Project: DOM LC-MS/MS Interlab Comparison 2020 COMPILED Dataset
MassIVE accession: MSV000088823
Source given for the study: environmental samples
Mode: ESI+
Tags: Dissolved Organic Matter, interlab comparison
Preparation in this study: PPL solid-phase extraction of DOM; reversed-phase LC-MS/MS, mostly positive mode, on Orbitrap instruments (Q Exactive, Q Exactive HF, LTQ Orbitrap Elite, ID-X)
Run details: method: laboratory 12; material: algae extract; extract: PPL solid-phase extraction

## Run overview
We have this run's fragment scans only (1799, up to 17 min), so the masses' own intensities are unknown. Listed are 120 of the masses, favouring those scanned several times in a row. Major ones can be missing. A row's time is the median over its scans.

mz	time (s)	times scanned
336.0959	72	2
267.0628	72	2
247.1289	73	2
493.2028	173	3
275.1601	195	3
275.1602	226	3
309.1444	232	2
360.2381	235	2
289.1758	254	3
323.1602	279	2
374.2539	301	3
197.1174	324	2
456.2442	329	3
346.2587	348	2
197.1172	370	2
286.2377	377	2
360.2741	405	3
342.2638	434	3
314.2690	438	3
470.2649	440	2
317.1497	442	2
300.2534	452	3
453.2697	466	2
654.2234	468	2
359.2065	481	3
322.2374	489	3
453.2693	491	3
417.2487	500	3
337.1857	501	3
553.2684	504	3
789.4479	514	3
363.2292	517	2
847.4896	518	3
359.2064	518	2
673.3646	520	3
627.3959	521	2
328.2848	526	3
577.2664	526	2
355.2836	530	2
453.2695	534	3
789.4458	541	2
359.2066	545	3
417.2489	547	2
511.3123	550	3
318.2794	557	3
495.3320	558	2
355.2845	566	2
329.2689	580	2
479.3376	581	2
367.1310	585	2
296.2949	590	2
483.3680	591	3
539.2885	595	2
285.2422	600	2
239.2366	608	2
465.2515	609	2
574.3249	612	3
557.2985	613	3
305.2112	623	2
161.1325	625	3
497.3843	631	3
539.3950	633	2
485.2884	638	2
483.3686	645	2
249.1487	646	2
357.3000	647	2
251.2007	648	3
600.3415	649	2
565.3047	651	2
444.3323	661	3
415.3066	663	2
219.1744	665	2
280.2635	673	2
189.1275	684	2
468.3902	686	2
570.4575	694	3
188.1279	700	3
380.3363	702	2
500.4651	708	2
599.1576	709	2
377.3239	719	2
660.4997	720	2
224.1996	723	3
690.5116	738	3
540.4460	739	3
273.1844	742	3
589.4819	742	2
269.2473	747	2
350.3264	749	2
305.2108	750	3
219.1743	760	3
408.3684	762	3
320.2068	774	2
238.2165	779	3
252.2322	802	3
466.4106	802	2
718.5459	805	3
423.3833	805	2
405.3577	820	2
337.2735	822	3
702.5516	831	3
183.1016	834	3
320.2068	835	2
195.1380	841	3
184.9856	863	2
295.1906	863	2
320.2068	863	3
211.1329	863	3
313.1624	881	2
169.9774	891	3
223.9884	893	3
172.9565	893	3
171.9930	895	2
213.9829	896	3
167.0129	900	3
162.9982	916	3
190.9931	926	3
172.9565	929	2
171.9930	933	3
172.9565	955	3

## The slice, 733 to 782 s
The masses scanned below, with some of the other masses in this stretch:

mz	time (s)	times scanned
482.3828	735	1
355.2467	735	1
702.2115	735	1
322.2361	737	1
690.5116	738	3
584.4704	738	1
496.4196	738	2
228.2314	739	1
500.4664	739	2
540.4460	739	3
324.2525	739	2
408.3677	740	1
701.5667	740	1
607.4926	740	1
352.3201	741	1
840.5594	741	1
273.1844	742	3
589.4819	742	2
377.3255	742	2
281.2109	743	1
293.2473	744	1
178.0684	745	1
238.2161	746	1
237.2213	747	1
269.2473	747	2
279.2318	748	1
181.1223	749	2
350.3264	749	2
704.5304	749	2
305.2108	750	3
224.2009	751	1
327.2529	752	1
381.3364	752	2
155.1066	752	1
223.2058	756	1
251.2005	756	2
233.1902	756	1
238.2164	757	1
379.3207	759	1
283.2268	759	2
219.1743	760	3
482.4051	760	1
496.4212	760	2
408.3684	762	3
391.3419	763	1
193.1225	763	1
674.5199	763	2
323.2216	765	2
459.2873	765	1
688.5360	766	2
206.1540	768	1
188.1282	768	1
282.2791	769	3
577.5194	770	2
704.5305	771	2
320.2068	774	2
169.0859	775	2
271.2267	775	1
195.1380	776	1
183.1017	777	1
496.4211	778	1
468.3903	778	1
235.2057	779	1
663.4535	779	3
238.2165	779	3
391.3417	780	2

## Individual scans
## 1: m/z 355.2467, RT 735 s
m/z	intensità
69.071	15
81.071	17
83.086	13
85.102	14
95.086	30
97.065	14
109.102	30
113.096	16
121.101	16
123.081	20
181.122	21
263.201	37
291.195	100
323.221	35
Ion C20H35O5+, likely [M+H]+ of C20H34O5; structure open.
Peak assignments:
- 113.096 C7H13O+
- 109.102 C8H13+
- 97.065 C6H9O+
- 95.086 C7H11+
- 85.102 C6H13+
- 83.086 C6H11+
- 81.071 C6H9+
- 69.071 C5H9+

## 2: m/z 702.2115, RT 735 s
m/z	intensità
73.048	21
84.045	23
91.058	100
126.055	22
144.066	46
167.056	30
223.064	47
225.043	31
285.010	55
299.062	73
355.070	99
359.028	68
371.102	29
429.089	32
Likely siloxane background ion.

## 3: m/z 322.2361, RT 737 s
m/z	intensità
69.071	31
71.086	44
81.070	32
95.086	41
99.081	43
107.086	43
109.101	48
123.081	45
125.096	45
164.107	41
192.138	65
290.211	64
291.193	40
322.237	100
Low-mass fragments fit 109.101 C8H13+, 107.086 C8H11+, 99.081 C6H11O+, 95.086 C7H11+, 81.070 C6H9+, 71.086 C5H11+, 69.071 C5H9+.

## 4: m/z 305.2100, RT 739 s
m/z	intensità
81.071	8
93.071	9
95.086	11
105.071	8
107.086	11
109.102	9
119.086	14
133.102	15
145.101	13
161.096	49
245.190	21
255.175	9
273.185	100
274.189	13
The ion is C19H29O3+.

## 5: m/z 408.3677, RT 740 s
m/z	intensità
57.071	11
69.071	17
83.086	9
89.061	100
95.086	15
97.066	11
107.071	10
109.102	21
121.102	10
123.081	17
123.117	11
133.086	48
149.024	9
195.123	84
Ion C22H50NO5+, likely [M+NH4]+ of C22H46O5; structure open. Likely class: Organooxygen compounds. A better scan would help confirm this.
Peak assignments:
- 195.123 C8H19O5+
- 109.102 C8H13+
- 107.071 C4H11O3+
- 97.066 C6H9O+
- 95.086 C7H11+
- 83.086 C6H11+
- 69.071 C5H9+
- 57.071 C4H9+
Possible structures for C22H46O5 [M+NH4]+ (probability):
- 2-[2-[2-(2-tetradecoxyethoxy)ethoxy]ethoxy]ethanol, CCCCCCCCCCCCCCOCCOCCOCCOCCO 19%
- none of these 81%

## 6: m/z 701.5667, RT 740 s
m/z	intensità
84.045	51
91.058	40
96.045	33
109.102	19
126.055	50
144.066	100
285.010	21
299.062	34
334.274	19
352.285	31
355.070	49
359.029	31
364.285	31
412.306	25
Low-mass fragments fit 109.102 C8H13+, 96.045 C5H6NO+, 84.045 C4H6NO+.

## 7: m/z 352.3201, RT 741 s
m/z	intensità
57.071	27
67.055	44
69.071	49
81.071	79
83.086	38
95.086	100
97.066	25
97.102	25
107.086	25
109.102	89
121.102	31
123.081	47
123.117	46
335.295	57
The ion is C22H42NO2+. Likely class: Fatty Acyls.
Peak assignments:
- 109.102 C8H13+
- 107.086 C8H11+
- 97.102 C7H13+
- 97.066 C6H9O+
- 95.086 C7H11+
- 83.086 C6H11+
- 81.071 C6H9+
- 69.071 C5H9+
- 67.055 C5H7+
- 57.071 C4H9+

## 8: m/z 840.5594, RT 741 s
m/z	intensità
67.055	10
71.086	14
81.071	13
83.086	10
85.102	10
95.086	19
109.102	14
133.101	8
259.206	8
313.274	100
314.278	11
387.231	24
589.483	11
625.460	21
Low-mass fragments fit 109.102 C8H13+, 95.086 C7H11+, 85.102 C6H13+, 83.086 C6H11+, 81.071 C6H9+, 71.086 C5H11+, 67.055 C5H7+.

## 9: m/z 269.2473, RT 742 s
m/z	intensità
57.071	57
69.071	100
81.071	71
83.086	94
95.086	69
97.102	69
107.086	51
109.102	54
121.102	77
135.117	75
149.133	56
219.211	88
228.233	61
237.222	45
The ion is C17H33O2+. Likely class: Fatty Acyls.
Peak assignments:
- 109.102 C8H13+ (loss of C9H20O2)
- 107.086 C8H11+
- 97.102 C7H13+ (loss of C10H20O2)
- 95.086 C7H11+ (loss of C10H22O2)
- 83.086 C6H11+ (loss of C11H22O2)
- 81.071 C6H9+ (loss of C11H24O2)
- 69.071 C5H9+
- 57.071 C4H9+
Possible structures for C17H34O3 [M+H-H2O]+ (probability):
- methyl 7-hydroxyhexadecanoate, CCCCCCCCCC(O)CCCCCC(=O)OC 7%
- methyl 10-hydroxyhexadecanoate, CCCCCCC(O)CCCCCCCCC(=O)OC 7%
- methyl 8-hydroxyhexadecanoate, CCCCCCCCC(O)CCCCCCC(=O)OC 6%
- methyl 6-hydroxyhexadecanoate, CCCCCCCCCCC(O)CCCCC(=O)OC 5%
- methyl 9-hydroxyhexadecanoate, CCCCCCCC(O)CCCCCCCC(=O)OC 3%
- none of these 72%

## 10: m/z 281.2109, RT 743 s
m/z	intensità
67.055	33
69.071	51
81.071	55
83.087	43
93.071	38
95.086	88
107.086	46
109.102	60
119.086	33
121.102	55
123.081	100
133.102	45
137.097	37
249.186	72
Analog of FA 18:3;O; mass difference -14.0157, -CH2. Likely C17H28O3, observed as [M+H]+. The link is tentative.
Peak assignments:
- 119.086 C9H11+ (loss of C8H18O3)
- 109.102 C8H13+ (loss of C9H16O3)
- 107.086 C8H11+ (loss of C9H18O3)
- 95.086 C7H11+ (loss of C10H18O3)
- 93.071 C7H9+ (loss of C10H20O3)
- 83.087 C6H11+ (loss of C11H18O3)
- 81.071 C6H9+
- 69.071 C5H9+
- 67.055 C5H7+

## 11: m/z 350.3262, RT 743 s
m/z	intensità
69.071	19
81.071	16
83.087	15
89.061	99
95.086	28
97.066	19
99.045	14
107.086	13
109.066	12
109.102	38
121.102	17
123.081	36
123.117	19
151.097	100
Tentatively 2-[2-(2-tridecoxyethoxy)ethoxy]ethanol, CCCCCCCCCCCCCOCCOCCOCCO or a related isomer (C19H40O4, [M+NH4]+).
Peak assignments:
- 151.097 C6H15O4+ (loss of C13H29N)
- 109.102 C8H13+
- 109.066 C7H9O+
- 107.086 C8H11+
- 99.045 C5H7O2+
- 97.066 C6H9O+
- 95.086 C7H11+
- 83.087 C6H11+
- 81.071 C6H9+
- 69.071 C5H9+
Possible structures for C19H40O4 [M+NH4]+ (probability):
- 2-[2-(2-tridecoxyethoxy)ethoxy]ethanol, CCCCCCCCCCCCCOCCOCCOCCO 38%
- 2-[2-(2-tridecan-2-yloxyethoxy)ethoxy]ethanol, CCCCCCCCCCCC(C)OCCOCCOCCO 5%
- 2-[2-[2-(11-methyldodecoxy)ethoxy]ethoxy]ethanol, CC(C)CCCCCCCCCCOCCOCCOCCO 4%
- none of these 53%

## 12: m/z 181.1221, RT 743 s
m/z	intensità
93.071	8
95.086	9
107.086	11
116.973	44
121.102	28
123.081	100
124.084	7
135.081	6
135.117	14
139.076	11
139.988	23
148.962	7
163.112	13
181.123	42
Ion C11H17O2+, likely [M+H]+ of C11H16O2; structure open.
Peak assignments:
- 181.123 C11H17O2+ (precursor)
- 163.112 C11H15O+ (loss of H2O)
- 139.076 C8H11O2+ (loss of C3H6)
- 135.081 C9H11O+ (loss of C2H6O)
- 107.086 C8H11+ (loss of C3H6O2)
- 95.086 C7H11+ (loss of C4H6O2)
- 93.071 C7H9+ (loss of C4H8O2)
Possible structures for C11H16O2 [M+H]+ (probability):
- Dihydroactinidiolide, CC1(C)CCCC2(C)OC(=O)C=C12 19%
- none of these 81%

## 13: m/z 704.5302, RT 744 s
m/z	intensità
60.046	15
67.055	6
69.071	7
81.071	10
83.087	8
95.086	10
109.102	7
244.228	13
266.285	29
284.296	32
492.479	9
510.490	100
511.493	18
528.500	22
Tentatively Alpha-Galactouronosylceramide II, CCCCCCCCCCCCCCCC(O)C(COC1OC(C(=O)O)C(O)C(O)C1O)NC(=O)C(O)CCCCCCCCCCCC or a related isomer (C38H73NO10, [M+H]+). Likely class: Sphingolipids.
Peak assignments:
- 510.490 C32H64NO3+ (loss of C6H10O7)
- 244.228 C14H30NO2+
- 109.102 C8H13+
- 95.086 C7H11+
- 83.087 C6H11+
- 81.071 C6H9+
- 69.071 C5H9+
- 67.055 C5H7+
- 60.046 C2H6NO+

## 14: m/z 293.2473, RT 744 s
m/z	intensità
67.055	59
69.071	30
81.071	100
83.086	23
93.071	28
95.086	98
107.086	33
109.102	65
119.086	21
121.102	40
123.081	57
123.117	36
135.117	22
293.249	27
A weak lead: FA 18:3 methyl ester, C19H32O2, [M+H]+.
Peak assignments:
- 293.249 C19H33O2+ (precursor)
- 119.086 C9H11+ (loss of C10H22O2)
- 109.102 C8H13+ (loss of C11H20O2)
- 107.086 C8H11+ (loss of C11H22O2)
- 95.086 C7H11+ (loss of C12H22O2)
- 93.071 C7H9+
- 83.086 C6H11+
- 81.071 C6H9+
- 69.071 C5H9+
- 67.055 C5H7+

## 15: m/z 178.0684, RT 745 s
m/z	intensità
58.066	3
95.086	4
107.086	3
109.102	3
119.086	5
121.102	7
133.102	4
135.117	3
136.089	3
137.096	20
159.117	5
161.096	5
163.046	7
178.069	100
Ion formula probably C10H12NS+. This spectrum alone may not be enough to confirm it.

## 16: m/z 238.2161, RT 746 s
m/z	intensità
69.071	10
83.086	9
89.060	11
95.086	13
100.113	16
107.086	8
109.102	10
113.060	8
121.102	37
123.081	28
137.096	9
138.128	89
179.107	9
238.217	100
Ion C15H28NO+, likely [M+H]+ of C15H27NO; structure open.
Peak assignments:
- 238.217 C15H28NO+ (precursor)
- 138.128 C9H16N+ (loss of C6H12O)
- 109.102 C8H13+ (loss of C7H15NO)
- 107.086 C8H11+ (loss of C7H17NO)
- 100.113 C6H14N+ (loss of C9H14O)
- 95.086 C7H11+ (loss of C8H17NO)
- 83.086 C6H11+ (loss of C9H17NO)
- 69.071 C5H9+ (loss of C10H19NO)

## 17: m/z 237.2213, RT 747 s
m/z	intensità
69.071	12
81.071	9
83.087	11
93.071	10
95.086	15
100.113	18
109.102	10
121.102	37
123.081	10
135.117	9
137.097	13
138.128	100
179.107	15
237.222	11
The ion is C16H29O+. Some main peaks are unassigned, so the spectrum may be mixed.

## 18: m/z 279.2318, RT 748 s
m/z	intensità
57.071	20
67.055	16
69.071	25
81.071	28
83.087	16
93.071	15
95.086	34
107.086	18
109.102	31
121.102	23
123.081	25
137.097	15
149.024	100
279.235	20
The ion is C18H31O2+. Likely class: Fatty Acyls. May be an in-source fragment.
Peak assignments:
- 279.235 C18H31O2+ (precursor)
- 109.102 C8H13+ (loss of C10H18O2)
- 107.086 C8H11+ (loss of C10H20O2)
- 95.086 C7H11+ (loss of C11H20O2)
- 93.071 C7H9+ (loss of C11H22O2)
- 83.087 C6H11+ (loss of C12H20O2)
- 81.071 C6H9+ (loss of C12H22O2)
- 69.071 C5H9+
- 67.055 C5H7+
- 57.071 C4H9+

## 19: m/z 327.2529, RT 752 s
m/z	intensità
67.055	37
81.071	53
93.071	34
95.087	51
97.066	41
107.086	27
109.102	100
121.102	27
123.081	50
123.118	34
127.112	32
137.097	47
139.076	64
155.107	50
Ion C19H35O4+, likely [M+H]+ of C19H34O4; structure open. Likely class: Fatty Acyls.
Peak assignments:
- 155.107 C9H15O2+ (loss of C10H20O2)
- 139.076 C8H11O2+ (loss of C11H24O2)
- 127.112 C8H15O+
- 109.102 C8H13+
- 107.086 C8H11+
- 97.066 C6H9O+
- 95.087 C7H11+
- 93.071 C7H9+
- 81.071 C6H9+
- 67.055 C5H7+

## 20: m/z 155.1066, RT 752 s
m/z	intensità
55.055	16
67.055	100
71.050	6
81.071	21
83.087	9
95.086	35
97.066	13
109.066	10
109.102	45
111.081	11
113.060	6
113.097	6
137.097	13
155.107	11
The ion is C9H15O2+.
Peak assignments:
- 155.107 C9H15O2+ (precursor)
- 113.097 C7H13O+ (loss of C2H2O)
- 113.060 C6H9O2+ (loss of C3H6)
- 111.081 C7H11O+ (loss of C2H4O)
- 109.102 C8H13+ (loss of CH2O2)
- 109.066 C7H9O+ (loss of C2H6O)
- 97.066 C6H9O+ (loss of C3H6O)
- 95.086 C7H11+ (loss of C2H4O2)
- 83.087 C6H11+ (loss of C3H4O2)
- 81.071 C6H9+ (loss of C3H6O2)
- 71.050 C4H7O+ (loss of C5H8O)
- 67.055 C5H7+ (loss of C4H8O2)
- 55.055 C4H7+ (loss of C5H8O2)

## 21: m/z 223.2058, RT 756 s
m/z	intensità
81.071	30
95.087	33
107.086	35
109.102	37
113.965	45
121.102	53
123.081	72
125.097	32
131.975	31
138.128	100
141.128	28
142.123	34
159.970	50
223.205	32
Low-mass fragments fit 109.102 C8H13+, 107.086 C8H11+, 95.087 C7H11+, 81.071 C6H9+.

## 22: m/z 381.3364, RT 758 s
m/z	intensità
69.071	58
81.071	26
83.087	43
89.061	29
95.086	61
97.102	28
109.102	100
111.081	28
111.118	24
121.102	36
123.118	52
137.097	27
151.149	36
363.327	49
Level 3: related to FA 22:1, with +C2H2O (+42.0106 Da). So [M+H]+ of C24H44O3. Treat the relationship as a lead only.
Peak assignments:
- 363.327 C24H43O2+ (loss of H2O)
- 151.149 C11H19+
- 111.118 C8H15+
- 111.081 C7H11O+
- 109.102 C8H13+
- 97.102 C7H13+
- 95.086 C7H11+
- 83.087 C6H11+
- 81.071 C6H9+
- 69.071 C5H9+

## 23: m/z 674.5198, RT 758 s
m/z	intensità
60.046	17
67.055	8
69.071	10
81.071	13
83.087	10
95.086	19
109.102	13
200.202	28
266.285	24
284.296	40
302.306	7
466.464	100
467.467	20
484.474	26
Ion C37H72NO9+, likely [M+H]+ of C37H71NO9; structure open. Likely class: Sphingolipids.
Peak assignments:
- 484.474 C30H62NO3+ (loss of C7H10O6)
- 466.464 C30H60NO2+
- 266.285 C18H36N+
- 200.202 C12H26NO+
- 109.102 C8H13+
- 95.086 C7H11+
- 83.087 C6H11+
- 81.071 C6H9+
- 69.071 C5H9+
- 67.055 C5H7+
- 60.046 C2H6NO+

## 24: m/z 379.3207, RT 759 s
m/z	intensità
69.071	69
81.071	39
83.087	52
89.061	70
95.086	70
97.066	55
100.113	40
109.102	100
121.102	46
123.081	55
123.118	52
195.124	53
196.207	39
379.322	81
Low-mass fragments fit 109.102 C8H13+, 100.113 C6H14N+, 97.066 C6H9O+, 95.086 C7H11+, 89.061 C4H9O2+, 83.087 C6H11+, 81.071 C6H9+, 69.071 C5H9+.

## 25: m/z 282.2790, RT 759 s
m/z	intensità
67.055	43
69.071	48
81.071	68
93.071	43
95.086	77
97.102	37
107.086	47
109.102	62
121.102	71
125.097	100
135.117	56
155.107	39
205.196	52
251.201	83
Ion formula probably C18H36NO+. May be an in-source fragment.
Peak assignments:
- 205.196 C15H25+
- 109.102 C8H13+ (loss of C10H23NO)
- 107.086 C8H11+
- 97.102 C7H13+ (loss of C11H23NO)
- 95.086 C7H11+ (loss of C11H25NO)
- 93.071 C7H9+
- 81.071 C6H9+
- 69.071 C5H9+
- 67.055 C5H7+

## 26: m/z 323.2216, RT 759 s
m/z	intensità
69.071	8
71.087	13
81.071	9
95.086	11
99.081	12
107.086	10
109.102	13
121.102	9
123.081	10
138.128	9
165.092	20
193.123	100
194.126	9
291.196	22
Ion C19H31O4+, likely [M+H]+ of C19H30O4; structure open.
Peak assignments:
- 193.123 C12H17O2+ (loss of C7H14O2)
- 165.092 C10H13O2+ (loss of C9H18O2)
- 109.102 C8H13+
- 107.086 C8H11+
- 99.081 C6H11O+
- 95.086 C7H11+
- 81.071 C6H9+
- 71.087 C5H11+
- 69.071 C5H9+

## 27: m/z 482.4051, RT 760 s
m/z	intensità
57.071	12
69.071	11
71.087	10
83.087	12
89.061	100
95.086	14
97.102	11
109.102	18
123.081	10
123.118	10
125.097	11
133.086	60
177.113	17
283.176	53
Ion C25H56NO7+, likely [M+NH4]+ of C25H52O7; structure open.
Peak assignments:
- 283.176 C12H27O7+ (loss of C13H29N)
- 109.102 C8H13+
- 97.102 C7H13+
- 95.086 C7H11+
- 83.087 C6H11+
- 71.087 C5H11+
- 69.071 C5H9+
- 57.071 C4H9+
Possible structures for C25H52O7 [M+NH4]+ (probability):
- CCCCCCCCCCCCCOCCOCCOCCOCCOCCOCCO 13%
- CCCCCCCCCCCC(C)OCCOCCOCCOCCOCCOCCO (in silico) 7%
- none of these 80%

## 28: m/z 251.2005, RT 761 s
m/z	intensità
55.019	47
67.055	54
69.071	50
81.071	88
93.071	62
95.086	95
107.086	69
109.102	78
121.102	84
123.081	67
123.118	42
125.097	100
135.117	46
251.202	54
The ion is C16H27O2+.
Peak assignments:
- 251.202 C16H27O2+ (precursor)
- 109.102 C8H13+ (loss of C8H14O2)
- 107.086 C8H11+ (loss of C8H16O2)
- 95.086 C7H11+ (loss of C9H16O2)
- 93.071 C7H9+ (loss of C9H18O2)
- 81.071 C6H9+ (loss of C10H18O2)
- 69.071 C5H9+ (loss of C11H18O2)
- 67.055 C5H7+ (loss of C11H20O2)
- 55.019 C3H3O+ (loss of C13H24O)

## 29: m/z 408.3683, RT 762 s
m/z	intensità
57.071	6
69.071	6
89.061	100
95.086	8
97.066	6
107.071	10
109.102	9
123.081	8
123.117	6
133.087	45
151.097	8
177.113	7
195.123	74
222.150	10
Tentatively 2-[2-[2-(2-tetradecoxyethoxy)ethoxy]ethoxy]ethanol, CCCCCCCCCCCCCCOCCOCCOCCOCCO or a related isomer (C22H46O5, [M+NH4]+). Likely class: Organooxygen compounds. A better scan would help confirm this.
Peak assignments:
- 195.123 C8H19O5+
- 151.097 C6H15O4+
- 109.102 C8H13+
- 107.071 C4H11O3+
- 97.066 C6H9O+
- 95.086 C7H11+
- 69.071 C5H9+
- 57.071 C4H9+

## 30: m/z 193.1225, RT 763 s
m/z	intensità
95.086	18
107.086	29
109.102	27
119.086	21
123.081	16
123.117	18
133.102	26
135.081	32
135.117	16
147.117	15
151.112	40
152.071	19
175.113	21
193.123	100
The ion is C12H17O2+.
Peak assignments:
- 193.123 C12H17O2+ (precursor)
- 175.113 C12H15O+ (loss of H2O)
- 151.112 C10H15O+ (loss of C2H2O)
- 147.117 C11H15+ (loss of CH2O2)
- 135.081 C9H11O+ (loss of C3H6O)
- 119.086 C9H11+ (loss of C3H6O2)
- 109.102 C8H13+ (loss of C4H4O2)
- 107.086 C8H11+ (loss of C4H6O2)
- 95.086 C7H11+ (loss of C5H6O2)

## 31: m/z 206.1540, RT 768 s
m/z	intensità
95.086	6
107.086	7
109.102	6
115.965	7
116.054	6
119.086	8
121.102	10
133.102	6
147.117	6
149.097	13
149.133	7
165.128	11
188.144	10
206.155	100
The ion is C13H20NO+.
Peak assignments:
- 206.155 C13H20NO+ (precursor)
- 188.144 C13H18N+ (loss of H2O)
- 165.128 C11H17O+ (loss of C2H3N)
- 149.133 C11H17+ (loss of C2H3NO)
- 149.097 C10H13O+ (loss of C3H7N)
- 147.117 C11H15+ (loss of C2H5NO)
- 119.086 C9H11+ (loss of C4H9NO)
- 109.102 C8H13+ (loss of C5H7NO)
- 107.086 C8H11+ (loss of C5H9NO)
- 95.086 C7H11+ (loss of C6H9NO)

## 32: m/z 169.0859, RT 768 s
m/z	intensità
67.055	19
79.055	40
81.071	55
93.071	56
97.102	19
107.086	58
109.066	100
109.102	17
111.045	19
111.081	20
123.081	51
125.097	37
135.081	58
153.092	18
The ion is C9H13O3+.
Peak assignments:
- 111.081 C7H11O+ (loss of C2H2O2)
- 111.045 C6H7O2+ (loss of C3H6O)
- 109.066 C7H9O+ (loss of C2H4O2)
- 107.086 C8H11+ (loss of CH2O3)
- 97.102 C7H13+ (loss of C2O3)
- 93.071 C7H9+ (loss of C2H4O3)
- 81.071 C6H9+ (loss of C3H4O3)
- 79.055 C6H7+ (loss of C3H6O3)
- 67.055 C5H7+ (loss of C4H6O3)

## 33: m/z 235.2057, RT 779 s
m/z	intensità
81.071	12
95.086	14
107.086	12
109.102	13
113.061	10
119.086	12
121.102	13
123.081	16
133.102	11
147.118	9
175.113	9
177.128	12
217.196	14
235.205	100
Candidate ion formulas, none certain: C16H27O+, score 0.95. If C16H27O+: fragment formulas: 217.196 C16H25+, 177.128 C12H17O+, 147.118 C11H15+, 119.086 C9H11+, 109.102 C8H13+, 107.086 C8H11+, 95.086 C7H11+, 81.071 C6H9+. Neutral losses: H2O to 217.196.

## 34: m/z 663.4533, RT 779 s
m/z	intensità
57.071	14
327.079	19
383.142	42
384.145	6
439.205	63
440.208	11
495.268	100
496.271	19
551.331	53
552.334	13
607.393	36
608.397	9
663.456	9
Level 2: Tris(2,4-di-tert-butylphenyl)phosphate | C42H63O4P | [M+H]+ | CC(C)(C)c1ccc(OP(=O)(Oc2ccc(C(C)(C)C)cc2C(C)(C)C)Oc2ccc(C(C)(C)C)cc2C(C)(C)C)c(C(C)(C)C)c1 A positional isomer or stereoisomer could give the same spectrum. (Organic acids and derivatives / Organic phosphoric acids and derivatives).
Peak assignments:
- 663.456 C42H64O4P+ (precursor)
- 607.393 C38H56O4P+ (loss of C4H8)
- 551.331 C34H48O4P+ (loss of C8H16)
- 495.268 C30H40O4P+ (loss of C12H24)
- 439.205 C26H32O4P+
- 383.142 C22H24O4P+

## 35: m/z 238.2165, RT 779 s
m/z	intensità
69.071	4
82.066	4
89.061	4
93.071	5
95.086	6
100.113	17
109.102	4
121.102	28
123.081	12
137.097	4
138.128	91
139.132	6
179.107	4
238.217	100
The ion is C15H28NO+.
Peak assignments:
- 238.217 C15H28NO+ (precursor)
- 138.128 C9H16N+ (loss of C6H12O)
- 109.102 C8H13+ (loss of C7H15NO)
- 100.113 C6H14N+ (loss of C9H14O)
- 95.086 C7H11+ (loss of C8H17NO)
- 93.071 C7H9+ (loss of C8H19NO)
- 82.066 C5H8N+ (loss of C10H20O)
- 69.071 C5H9+ (loss of C10H19NO)

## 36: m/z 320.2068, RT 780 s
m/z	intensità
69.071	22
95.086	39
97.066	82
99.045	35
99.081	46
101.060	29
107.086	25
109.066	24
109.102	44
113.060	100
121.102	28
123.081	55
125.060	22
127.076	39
Ion C15H30NO6+, likely [M+NH4]+ of C15H26O6; structure open.
Peak assignments:
- 127.076 C7H11O2+ (loss of C8H19NO4)
- 125.060 C7H9O2+
- 113.060 C6H9O2+
- 109.102 C8H13+
- 109.066 C7H9O+
- 107.086 C8H11+
- 101.060 C5H9O2+
- 99.081 C6H11O+
- 99.045 C5H7O2+
- 97.066 C6H9O+
- 95.086 C7H11+
- 69.071 C5H9+
Possible structures for C15H26O6 [M+NH4]+ (probability):
- CC1(C)OCC(C2OC(C)(C)OC2C2COC(C)(C)O2)O1 19%
- none of these 81%

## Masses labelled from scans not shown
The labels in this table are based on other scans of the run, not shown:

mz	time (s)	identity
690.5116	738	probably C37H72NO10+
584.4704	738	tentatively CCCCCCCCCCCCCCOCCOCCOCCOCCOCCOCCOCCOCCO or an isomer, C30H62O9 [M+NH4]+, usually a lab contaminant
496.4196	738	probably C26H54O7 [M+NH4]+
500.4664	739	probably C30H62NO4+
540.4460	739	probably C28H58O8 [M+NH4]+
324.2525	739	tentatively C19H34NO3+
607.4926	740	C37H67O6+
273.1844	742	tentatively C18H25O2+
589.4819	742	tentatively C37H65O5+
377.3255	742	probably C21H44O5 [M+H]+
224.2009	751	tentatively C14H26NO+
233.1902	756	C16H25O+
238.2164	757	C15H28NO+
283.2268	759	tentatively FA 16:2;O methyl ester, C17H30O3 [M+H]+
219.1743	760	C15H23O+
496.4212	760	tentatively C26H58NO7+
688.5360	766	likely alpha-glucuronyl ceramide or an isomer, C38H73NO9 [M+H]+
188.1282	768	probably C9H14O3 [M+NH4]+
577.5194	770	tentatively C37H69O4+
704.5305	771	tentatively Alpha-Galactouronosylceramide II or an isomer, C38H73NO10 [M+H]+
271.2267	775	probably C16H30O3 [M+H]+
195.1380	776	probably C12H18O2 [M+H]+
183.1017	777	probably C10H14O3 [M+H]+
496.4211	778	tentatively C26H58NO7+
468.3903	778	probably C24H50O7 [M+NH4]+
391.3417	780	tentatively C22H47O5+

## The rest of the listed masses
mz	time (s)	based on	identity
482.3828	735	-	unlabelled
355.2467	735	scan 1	probably C20H34O5 [M+H]+
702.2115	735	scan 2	probably a siloxane background ion
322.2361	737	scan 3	unlabelled
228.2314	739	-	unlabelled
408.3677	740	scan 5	probably C22H46O5 [M+NH4]+
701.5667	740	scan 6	unlabelled
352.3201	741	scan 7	C22H42NO2+
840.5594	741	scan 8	unlabelled
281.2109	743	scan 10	probably C17H28O3 [M+H]+
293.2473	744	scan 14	tentatively FA 18:3 methyl ester, C19H32O2 [M+H]+
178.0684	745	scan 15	tentatively C10H12NS+
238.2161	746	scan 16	probably C15H27NO [M+H]+
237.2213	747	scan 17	probably C16H29O+ (the spectrum may be mixed)
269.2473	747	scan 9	C17H33O2+
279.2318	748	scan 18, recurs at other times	C18H31O2+ (perhaps background, or a peak's tail)
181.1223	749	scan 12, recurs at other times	probably C11H16O2 [M+H]+ (perhaps background, or a peak's tail)
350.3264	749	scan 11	tentatively 2-[2-(2-tridecoxyethoxy)ethoxy]ethanol or an isomer, C19H40O4 [M+NH4]+, usually a lab contaminant
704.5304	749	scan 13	tentatively Alpha-Galactouronosylceramide II or an isomer, C38H73NO10 [M+H]+
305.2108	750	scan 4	probably C19H29O3+
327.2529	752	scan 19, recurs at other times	probably C19H34O4 [M+H]+ (perhaps background, or a peak's tail)
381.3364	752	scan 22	probably C24H44O3 [M+H]+
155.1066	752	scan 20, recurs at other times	C9H15O2+ (perhaps background, or a peak's tail)
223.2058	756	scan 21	unlabelled
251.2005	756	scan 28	C16H27O2+
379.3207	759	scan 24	unlabelled
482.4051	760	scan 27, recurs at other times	probably C25H52O7 [M+NH4]+ (perhaps background, or a peak's tail)
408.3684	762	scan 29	tentatively 2-[2-[2-(2-tetradecoxyethoxy)ethoxy]ethoxy]ethanol or an isomer, C22H46O5 [M+NH4]+, usually a lab contaminant
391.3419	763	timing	probably [M+H]+ of the molecule that gives 408.3684 (C22H46O5), usually a lab contaminant
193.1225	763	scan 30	C12H17O2+
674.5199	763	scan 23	probably C37H71NO9 [M+H]+
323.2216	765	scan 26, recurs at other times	probably C19H30O4 [M+H]+ (perhaps background, or a peak's tail)
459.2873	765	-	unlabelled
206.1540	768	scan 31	C13H20NO+
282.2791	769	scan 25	tentatively C18H36NO+
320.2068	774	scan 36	probably C15H26O6 [M+NH4]+
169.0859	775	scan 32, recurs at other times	C9H13O3+ (perhaps background, or a peak's tail)
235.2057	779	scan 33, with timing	probably [M+H-2H2O]+ of the molecule that gives 271.2267 (C16H30O3)
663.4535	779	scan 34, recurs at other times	putatively Tris(2,4-di-tert-butylphenyl)phosphate, C42H63O4P [M+H]+, usually a lab contaminant (perhaps background, or a peak's tail)
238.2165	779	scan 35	C15H28NO+

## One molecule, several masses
- At 762 s, 2 masses probably come from one molecule, tentatively 2-[2-[2-(2-tetradecoxyethoxy)ethoxy]ethoxy]ethanol or an isomer (C22H46O5), usually a lab contaminant: 408.3684 [M+NH4]+ and 391.3419 [M+H]+.
- At 775 s, 2 masses probably come from one molecule, C16H30O3: 271.2267 [M+H]+ and 235.2057 [M+H-2H2O]+.